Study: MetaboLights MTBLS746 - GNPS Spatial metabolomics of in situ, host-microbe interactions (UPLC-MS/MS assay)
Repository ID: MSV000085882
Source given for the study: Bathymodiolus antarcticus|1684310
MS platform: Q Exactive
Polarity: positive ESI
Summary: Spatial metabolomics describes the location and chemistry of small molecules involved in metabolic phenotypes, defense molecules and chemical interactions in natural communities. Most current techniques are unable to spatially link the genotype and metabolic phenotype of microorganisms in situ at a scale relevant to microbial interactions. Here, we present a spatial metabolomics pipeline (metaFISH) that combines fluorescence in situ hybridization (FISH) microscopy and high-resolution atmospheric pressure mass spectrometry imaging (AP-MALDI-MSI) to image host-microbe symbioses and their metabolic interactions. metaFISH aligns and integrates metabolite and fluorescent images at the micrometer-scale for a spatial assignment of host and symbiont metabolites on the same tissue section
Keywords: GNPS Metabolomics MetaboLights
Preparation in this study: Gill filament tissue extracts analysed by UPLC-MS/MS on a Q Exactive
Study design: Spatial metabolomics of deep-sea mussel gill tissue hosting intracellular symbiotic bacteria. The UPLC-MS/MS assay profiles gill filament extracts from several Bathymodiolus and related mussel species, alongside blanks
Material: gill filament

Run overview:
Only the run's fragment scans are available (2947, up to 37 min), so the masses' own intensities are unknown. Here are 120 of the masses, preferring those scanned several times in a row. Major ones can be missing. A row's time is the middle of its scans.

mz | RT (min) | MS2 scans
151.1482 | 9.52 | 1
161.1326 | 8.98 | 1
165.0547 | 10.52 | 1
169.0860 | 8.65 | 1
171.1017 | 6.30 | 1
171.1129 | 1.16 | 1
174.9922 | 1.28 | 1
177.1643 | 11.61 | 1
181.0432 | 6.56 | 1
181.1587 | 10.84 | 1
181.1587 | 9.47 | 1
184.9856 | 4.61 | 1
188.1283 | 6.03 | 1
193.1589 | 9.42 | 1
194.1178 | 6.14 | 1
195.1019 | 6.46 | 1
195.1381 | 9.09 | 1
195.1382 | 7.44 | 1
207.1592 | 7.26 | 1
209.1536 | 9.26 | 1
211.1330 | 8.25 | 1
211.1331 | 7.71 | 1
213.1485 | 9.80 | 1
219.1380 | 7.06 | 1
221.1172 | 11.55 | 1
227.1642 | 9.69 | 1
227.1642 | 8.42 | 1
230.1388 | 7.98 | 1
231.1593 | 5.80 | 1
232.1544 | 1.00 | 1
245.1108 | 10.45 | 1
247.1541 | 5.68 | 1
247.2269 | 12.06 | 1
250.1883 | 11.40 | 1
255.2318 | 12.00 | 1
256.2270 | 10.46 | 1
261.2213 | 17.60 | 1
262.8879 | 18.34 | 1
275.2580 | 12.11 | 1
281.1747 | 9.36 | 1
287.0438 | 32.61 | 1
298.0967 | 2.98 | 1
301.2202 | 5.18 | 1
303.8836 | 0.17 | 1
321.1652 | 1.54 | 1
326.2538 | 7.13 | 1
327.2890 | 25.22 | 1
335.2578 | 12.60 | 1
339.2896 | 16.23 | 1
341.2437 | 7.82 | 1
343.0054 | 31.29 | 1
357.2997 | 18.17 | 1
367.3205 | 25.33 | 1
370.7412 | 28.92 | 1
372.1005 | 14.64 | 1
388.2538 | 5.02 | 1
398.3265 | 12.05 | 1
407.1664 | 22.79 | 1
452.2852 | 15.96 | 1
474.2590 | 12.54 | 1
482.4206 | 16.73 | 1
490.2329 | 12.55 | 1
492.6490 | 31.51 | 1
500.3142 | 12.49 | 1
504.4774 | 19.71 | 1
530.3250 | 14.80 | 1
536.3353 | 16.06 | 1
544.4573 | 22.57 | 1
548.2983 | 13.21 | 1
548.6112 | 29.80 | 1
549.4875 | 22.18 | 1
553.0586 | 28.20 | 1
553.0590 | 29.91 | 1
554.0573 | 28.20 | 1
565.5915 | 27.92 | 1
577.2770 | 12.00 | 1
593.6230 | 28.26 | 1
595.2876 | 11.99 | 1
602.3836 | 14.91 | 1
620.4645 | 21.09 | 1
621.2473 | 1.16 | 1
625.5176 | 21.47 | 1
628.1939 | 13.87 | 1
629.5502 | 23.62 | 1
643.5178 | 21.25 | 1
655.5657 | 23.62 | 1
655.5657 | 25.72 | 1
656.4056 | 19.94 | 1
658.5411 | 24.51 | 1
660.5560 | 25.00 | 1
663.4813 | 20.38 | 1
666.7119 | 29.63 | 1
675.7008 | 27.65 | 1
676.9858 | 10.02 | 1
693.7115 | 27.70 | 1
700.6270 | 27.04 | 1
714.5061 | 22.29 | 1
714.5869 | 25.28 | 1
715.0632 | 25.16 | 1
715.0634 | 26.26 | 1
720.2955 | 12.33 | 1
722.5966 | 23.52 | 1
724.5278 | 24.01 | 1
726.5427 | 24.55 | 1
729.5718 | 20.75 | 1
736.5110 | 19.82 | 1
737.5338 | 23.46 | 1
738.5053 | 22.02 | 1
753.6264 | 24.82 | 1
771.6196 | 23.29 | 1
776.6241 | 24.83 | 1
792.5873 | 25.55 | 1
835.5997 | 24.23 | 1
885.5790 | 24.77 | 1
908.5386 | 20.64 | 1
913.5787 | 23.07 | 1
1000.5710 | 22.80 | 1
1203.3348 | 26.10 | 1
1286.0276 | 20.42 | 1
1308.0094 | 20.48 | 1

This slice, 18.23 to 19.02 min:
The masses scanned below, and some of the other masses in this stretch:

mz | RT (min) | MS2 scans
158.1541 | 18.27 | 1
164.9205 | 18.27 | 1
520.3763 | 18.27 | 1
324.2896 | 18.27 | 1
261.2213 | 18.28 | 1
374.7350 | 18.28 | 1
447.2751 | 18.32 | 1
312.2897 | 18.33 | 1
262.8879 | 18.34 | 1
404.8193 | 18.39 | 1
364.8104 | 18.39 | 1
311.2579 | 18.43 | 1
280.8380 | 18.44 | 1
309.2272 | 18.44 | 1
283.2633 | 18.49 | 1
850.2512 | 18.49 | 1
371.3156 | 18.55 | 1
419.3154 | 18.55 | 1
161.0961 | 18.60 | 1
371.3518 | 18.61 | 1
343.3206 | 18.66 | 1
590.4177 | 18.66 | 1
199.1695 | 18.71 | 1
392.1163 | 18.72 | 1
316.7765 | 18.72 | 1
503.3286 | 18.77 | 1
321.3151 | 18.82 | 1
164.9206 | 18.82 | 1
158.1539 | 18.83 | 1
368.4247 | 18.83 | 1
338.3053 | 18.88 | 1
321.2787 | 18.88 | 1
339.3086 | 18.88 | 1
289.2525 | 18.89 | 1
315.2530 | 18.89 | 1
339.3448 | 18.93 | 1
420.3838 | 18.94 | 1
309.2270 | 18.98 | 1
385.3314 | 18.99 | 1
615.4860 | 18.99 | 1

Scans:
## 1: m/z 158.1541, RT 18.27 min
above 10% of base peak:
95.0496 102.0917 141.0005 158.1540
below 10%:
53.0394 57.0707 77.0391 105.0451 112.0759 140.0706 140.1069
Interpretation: C9H20NO+; most likely C9H19NO as [M+H]+. No structure assigned.

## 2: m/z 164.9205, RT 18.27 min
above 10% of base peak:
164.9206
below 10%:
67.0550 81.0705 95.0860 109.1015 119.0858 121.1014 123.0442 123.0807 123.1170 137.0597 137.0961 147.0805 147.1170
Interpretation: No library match. No formula scored well.

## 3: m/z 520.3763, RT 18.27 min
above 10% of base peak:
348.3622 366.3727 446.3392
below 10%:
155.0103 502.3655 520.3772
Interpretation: Probably LPC O-19:2, C27H54NO6P, as [M+H]+. Estimated probability 0.80.
Fragment ions:
  155.0103 C3H8O5P+
  348.3622 C24H46N+
  366.3727 C24H48NO+
  446.3392 C24H49NO4P+ (loss of C3H6O2)
  502.3655 C27H53NO5P+ (loss of H2O)
  520.3772 C27H55NO6P+ precursor

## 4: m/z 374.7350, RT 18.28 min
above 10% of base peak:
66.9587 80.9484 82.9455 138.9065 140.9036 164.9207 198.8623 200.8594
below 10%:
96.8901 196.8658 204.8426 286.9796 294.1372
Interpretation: Reads as inorganic or metal-containing ion. Estimated probability 0.80.

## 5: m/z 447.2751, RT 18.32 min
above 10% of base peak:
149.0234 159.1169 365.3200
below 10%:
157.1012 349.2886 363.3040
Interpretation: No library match. No formula scored well. Low-mass fragments fit 159.1169 C12H15+, 157.1012 C12H13+.

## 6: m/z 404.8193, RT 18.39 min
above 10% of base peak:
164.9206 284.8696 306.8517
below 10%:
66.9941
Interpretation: Reads as inorganic or metal-containing ion. Estimated probability 0.80.

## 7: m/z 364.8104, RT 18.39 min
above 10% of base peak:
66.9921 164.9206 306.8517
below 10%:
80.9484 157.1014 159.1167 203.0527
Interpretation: Reads as inorganic or metal-containing ion. Estimated probability 0.80.

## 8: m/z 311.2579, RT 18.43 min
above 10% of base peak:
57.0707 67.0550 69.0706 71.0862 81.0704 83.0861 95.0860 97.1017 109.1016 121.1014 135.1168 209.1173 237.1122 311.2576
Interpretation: Composition C19H35O3+; not identified further. Estimated probability 1.00. Class: Glycerolipids.
Fragment ions:
  57.0707 C4H9+
  67.0550 C5H7+
  69.0706 C5H9+
  71.0862 C5H11+
  81.0704 C6H9+
  83.0861 C6H11+
  95.0860 C7H11+
  97.1017 C7H13+
  109.1016 C8H13+
  121.1014 C9H13+
  135.1168 C10H15+
  311.2576 C19H35O3+ precursor

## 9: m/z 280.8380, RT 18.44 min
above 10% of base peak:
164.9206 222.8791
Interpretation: Reads as inorganic or metal-containing ion. Estimated probability 0.80.

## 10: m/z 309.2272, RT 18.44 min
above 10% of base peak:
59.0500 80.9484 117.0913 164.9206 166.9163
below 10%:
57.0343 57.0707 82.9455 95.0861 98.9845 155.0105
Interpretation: C15H33O6+; most likely C15H32O6 as [M+H]+. No structure assigned. Estimated probability 0.90. Class: Organooxygen compounds.
Fragment ions:
  57.0343 C3H5O+
  59.0500 C3H7O+
  117.0913 C6H13O2+

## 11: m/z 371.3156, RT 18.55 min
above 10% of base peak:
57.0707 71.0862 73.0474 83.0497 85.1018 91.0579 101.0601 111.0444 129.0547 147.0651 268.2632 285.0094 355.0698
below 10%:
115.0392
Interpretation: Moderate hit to Di(2-ethylhexyl) adipate, CCCCC(CC)COC(=O)CCCCC(=O)OCC(CC)CCCC; C22H42O4 as [M+H]+. The formula is firmer than the structure. (Lipids and lipid-like molecules / Fatty Acyls).
Fragment ions:
  57.0707 C4H9+
  71.0862 C5H11+
  83.0497 C5H7O+
  101.0601 C5H9O2+
  111.0444 C6H7O2+
  129.0547 C6H9O3+
  147.0651 C6H11O4+

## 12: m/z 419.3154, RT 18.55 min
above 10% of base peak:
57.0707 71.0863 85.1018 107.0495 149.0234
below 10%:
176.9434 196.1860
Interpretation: Composition C26H43O4+; not identified further. Estimated probability 1.00. Class: Benzene and substituted derivatives.
Fragment ions:
  57.0707 C4H9+
  71.0863 C5H11+
  85.1018 C6H13+
  107.0495 C7H7O+
  149.0234 C8H5O3+

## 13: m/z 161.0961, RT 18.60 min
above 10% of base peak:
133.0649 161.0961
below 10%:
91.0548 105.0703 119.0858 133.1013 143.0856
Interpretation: Composition C11H13O+; not identified further. Estimated probability 1.00.
Fragment ions:
  91.0548 C7H7+ (loss of C4H6O)
  105.0703 C8H9+ (loss of C3H4O)
  119.0858 C9H11+ (loss of C2H2O)
  133.0649 C9H9O+ (loss of C2H4)
  133.1013 C10H13+ (loss of CO)
  143.0856 C11H11+ (loss of H2O)
  161.0961 C11H13O+ precursor

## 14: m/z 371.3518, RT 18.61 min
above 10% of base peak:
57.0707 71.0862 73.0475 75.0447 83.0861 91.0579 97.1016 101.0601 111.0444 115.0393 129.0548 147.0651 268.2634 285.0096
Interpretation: Ion formula probably C23H47O3+.

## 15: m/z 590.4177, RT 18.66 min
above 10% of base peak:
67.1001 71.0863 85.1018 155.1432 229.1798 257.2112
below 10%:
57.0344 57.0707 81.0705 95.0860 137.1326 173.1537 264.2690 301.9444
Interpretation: Composition C31H61NO7P+; not identified further. Estimated probability 0.96. Class: Glycerophospholipids.
Fragment ions:
  57.0344 C3H5O+
  57.0707 C4H9+
  71.0863 C5H11+
  81.0705 C6H9+
  85.1018 C6H13+
  95.0860 C7H11+
  137.1326 C10H17+
  155.1432 C10H19O+
  173.1537 C10H21O2+
  229.1798 C13H25O3+
  257.2112 C15H29O3+
  264.2690 C18H34N+

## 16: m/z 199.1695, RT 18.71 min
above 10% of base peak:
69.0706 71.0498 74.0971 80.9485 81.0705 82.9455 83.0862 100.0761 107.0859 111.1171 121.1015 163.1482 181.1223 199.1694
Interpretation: C12H23O2+; most likely C12H22O2 as [M+H]+. No structure assigned. Much of the strong signal is not assigned to this ion.

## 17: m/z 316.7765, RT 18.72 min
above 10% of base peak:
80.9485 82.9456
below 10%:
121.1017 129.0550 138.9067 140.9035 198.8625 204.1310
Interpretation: Reads as inorganic or metal-containing ion. Estimated probability 0.80.

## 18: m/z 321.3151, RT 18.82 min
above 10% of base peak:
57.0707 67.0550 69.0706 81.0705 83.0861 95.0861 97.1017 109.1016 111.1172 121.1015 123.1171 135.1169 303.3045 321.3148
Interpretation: Composition C22H41O+; not identified further. Estimated probability 1.00. Class: Fatty Acyls.
Fragment ions:
  57.0707 C4H9+
  67.0550 C5H7+
  69.0706 C5H9+
  81.0705 C6H9+
  83.0861 C6H11+
  95.0861 C7H11+
  97.1017 C7H13+
  109.1016 C8H13+
  111.1172 C8H15+
  121.1015 C9H13+
  123.1171 C9H15+
  135.1169 C10H15+
  303.3045 C22H39+ (loss of H2O)
  321.3148 C22H41O+ precursor

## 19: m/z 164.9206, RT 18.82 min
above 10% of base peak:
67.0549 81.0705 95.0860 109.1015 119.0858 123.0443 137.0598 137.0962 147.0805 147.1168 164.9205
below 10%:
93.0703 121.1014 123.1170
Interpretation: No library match. No formula scored well.

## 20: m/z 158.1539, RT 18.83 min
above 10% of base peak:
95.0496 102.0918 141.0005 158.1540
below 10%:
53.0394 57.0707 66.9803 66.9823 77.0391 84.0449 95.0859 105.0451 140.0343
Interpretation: C9H20NO+; most likely C9H19NO as [M+H]+. No structure assigned.

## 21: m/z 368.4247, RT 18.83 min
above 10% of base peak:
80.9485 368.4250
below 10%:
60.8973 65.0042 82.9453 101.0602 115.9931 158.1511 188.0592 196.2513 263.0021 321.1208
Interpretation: Ion formula probably C25H54N+.

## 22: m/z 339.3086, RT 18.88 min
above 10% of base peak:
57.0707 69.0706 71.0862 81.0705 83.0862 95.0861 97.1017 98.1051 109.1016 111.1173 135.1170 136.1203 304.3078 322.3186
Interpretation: Ion formula probably C21H40NO2+. The selected precursor is its M+1 isotope peak. Estimated probability 0.85.

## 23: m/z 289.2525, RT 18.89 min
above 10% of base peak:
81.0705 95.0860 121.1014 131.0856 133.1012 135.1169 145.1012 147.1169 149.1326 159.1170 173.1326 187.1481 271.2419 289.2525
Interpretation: Composition C20H33O+; not identified further. Estimated probability 1.00. Class: Fatty Acyls.
Fragment ions:
  81.0705 C6H9+
  95.0860 C7H11+
  121.1014 C9H13+
  131.0856 C10H11+
  133.1012 C10H13+
  135.1169 C10H15+
  145.1012 C11H13+
  147.1169 C11H15+
  149.1326 C11H17+
  159.1170 C12H15+
  173.1326 C13H17+
  187.1481 C14H19+
  271.2419 C20H31+ (loss of H2O)
  289.2525 C20H33O+ precursor

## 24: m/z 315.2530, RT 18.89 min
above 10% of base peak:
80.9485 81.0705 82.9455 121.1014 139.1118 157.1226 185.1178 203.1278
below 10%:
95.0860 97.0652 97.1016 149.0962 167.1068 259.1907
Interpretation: C18H35O4+; most likely C18H34O4 as [M+H]+. No structure assigned. Estimated probability 1.00. Class: Fatty Acyls.
Fragment ions:
  81.0705 C6H9+
  95.0860 C7H11+
  97.0652 C6H9O+
  97.1016 C7H13+
  121.1014 C9H13+
  139.1118 C9H15O+
  149.0962 C10H13O+
  157.1226 C9H17O2+
  167.1068 C10H15O2+
  185.1178 C10H17O3+
  203.1278 C10H19O4+
  259.1907 C14H27O4+ (loss of C4H8)
Ranked candidates for C18H34O4 [M+H]+:
  Dibutyl sebacate, CCCCOC(=O)CCCCCCCCC(=O)OCCCC (0.28)
  bis(2-methylpropyl) decanedioate, CC(C)COC(=O)CCCCCCCCC(=O)OCC(C)C (0.06)
  1-O-butyl 10-O-(2-methylpropyl) decanedioate, CCCCOC(=O)CCCCCCCCC(=O)OCC(C)C (0.03)
  other (0.63)

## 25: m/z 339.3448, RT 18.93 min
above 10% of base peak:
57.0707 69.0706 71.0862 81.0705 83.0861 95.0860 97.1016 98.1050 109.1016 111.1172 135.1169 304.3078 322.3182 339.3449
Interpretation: A weak lead: FA 22:1 amide, C22H43NO, [M+H]+. The selected precursor is its M+1 isotope peak. Estimated probability 0.91.

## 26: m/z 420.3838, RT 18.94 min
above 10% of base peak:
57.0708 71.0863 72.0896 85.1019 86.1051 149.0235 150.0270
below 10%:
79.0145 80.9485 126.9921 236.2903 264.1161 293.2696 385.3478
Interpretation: Composition C27H50NO2+; not identified further. Estimated probability 0.99.
Fragment ions:
  57.0708 C4H9+
  71.0863 C5H11+
  85.1019 C6H13+
  385.3478 C27H45O+ (loss of H2O + NH3)
Ranked candidates for C27H46O2 [M+NH4]+:
  21-phenyl heneicosanoic acid, O=C(O)CCCCCCCCCCCCCCCCCCCCc1ccccc1 (0.15)
  other (0.85)

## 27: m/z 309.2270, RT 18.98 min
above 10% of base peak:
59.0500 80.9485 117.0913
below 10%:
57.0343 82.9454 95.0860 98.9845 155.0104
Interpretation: C15H33O6+; most likely C15H32O6 as [M+H]+. No structure assigned. Estimated probability 0.92. Class: Organooxygen compounds.
Fragment ions:
  57.0343 C3H5O+
  59.0500 C3H7O+
  95.0860 C7H11+
  117.0913 C6H13O2+

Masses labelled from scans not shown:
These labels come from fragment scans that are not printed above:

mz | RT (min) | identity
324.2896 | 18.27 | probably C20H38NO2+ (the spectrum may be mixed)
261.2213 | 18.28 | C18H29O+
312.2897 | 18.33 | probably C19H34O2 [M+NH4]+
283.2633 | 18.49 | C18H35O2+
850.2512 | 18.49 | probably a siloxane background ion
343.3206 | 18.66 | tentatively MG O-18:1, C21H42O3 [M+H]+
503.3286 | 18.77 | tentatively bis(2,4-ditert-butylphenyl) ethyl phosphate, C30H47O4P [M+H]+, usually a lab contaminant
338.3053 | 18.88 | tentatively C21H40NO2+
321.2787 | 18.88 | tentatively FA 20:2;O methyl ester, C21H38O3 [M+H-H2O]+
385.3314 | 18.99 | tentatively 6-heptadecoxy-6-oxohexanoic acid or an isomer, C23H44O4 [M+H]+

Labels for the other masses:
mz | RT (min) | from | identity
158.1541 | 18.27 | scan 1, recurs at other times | probably C9H19NO [M+H]+ (perhaps background, or a peak's tail)
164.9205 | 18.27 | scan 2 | unlabelled
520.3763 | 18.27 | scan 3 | likely LPC O-19:2, C27H54NO6P [M+H]+
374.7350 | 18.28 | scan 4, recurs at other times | probably an inorganic or metal-containing ion (perhaps background, or a peak's tail)
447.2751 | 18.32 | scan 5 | unlabelled
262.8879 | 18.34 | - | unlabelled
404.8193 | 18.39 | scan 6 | probably an inorganic or metal-containing ion
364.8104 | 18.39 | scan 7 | probably an inorganic or metal-containing ion
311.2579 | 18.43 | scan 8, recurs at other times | C19H35O3+ (perhaps background, or a peak's tail)
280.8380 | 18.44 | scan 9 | probably an inorganic or metal-containing ion
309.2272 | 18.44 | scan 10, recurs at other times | probably C15H32O6 [M+H]+ (perhaps background, or a peak's tail)
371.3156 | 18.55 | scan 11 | tentatively Di(2-ethylhexyl) adipate or an isomer, C22H42O4 [M+H]+, usually a lab contaminant
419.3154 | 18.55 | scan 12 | C26H43O4+
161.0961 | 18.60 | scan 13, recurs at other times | C11H13O+ (perhaps background, or a peak's tail)
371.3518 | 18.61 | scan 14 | tentatively C23H47O3+
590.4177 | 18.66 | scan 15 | C31H61NO7P+
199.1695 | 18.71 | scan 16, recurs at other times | probably C12H22O2 [M+H]+ (the spectrum may be mixed) (perhaps background, or a peak's tail)
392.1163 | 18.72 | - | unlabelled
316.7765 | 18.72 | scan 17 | probably an inorganic or metal-containing ion
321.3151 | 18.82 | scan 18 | C22H41O+
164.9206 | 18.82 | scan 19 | unlabelled
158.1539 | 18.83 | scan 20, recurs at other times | probably C9H19NO [M+H]+ (perhaps background, or a peak's tail)
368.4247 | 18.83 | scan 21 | tentatively C25H54N+
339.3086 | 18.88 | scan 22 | perhaps an isotope peak of C21H40NO2+
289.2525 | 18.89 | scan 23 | C20H33O+
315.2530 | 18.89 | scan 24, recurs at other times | probably C18H34O4 [M+H]+ (perhaps background, or a peak's tail)
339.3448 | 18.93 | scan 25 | perhaps an isotope peak of C22H44NO+
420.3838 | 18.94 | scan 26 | C27H50NO2+
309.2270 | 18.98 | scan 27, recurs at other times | probably C15H32O6 [M+H]+ (perhaps background, or a peak's tail)
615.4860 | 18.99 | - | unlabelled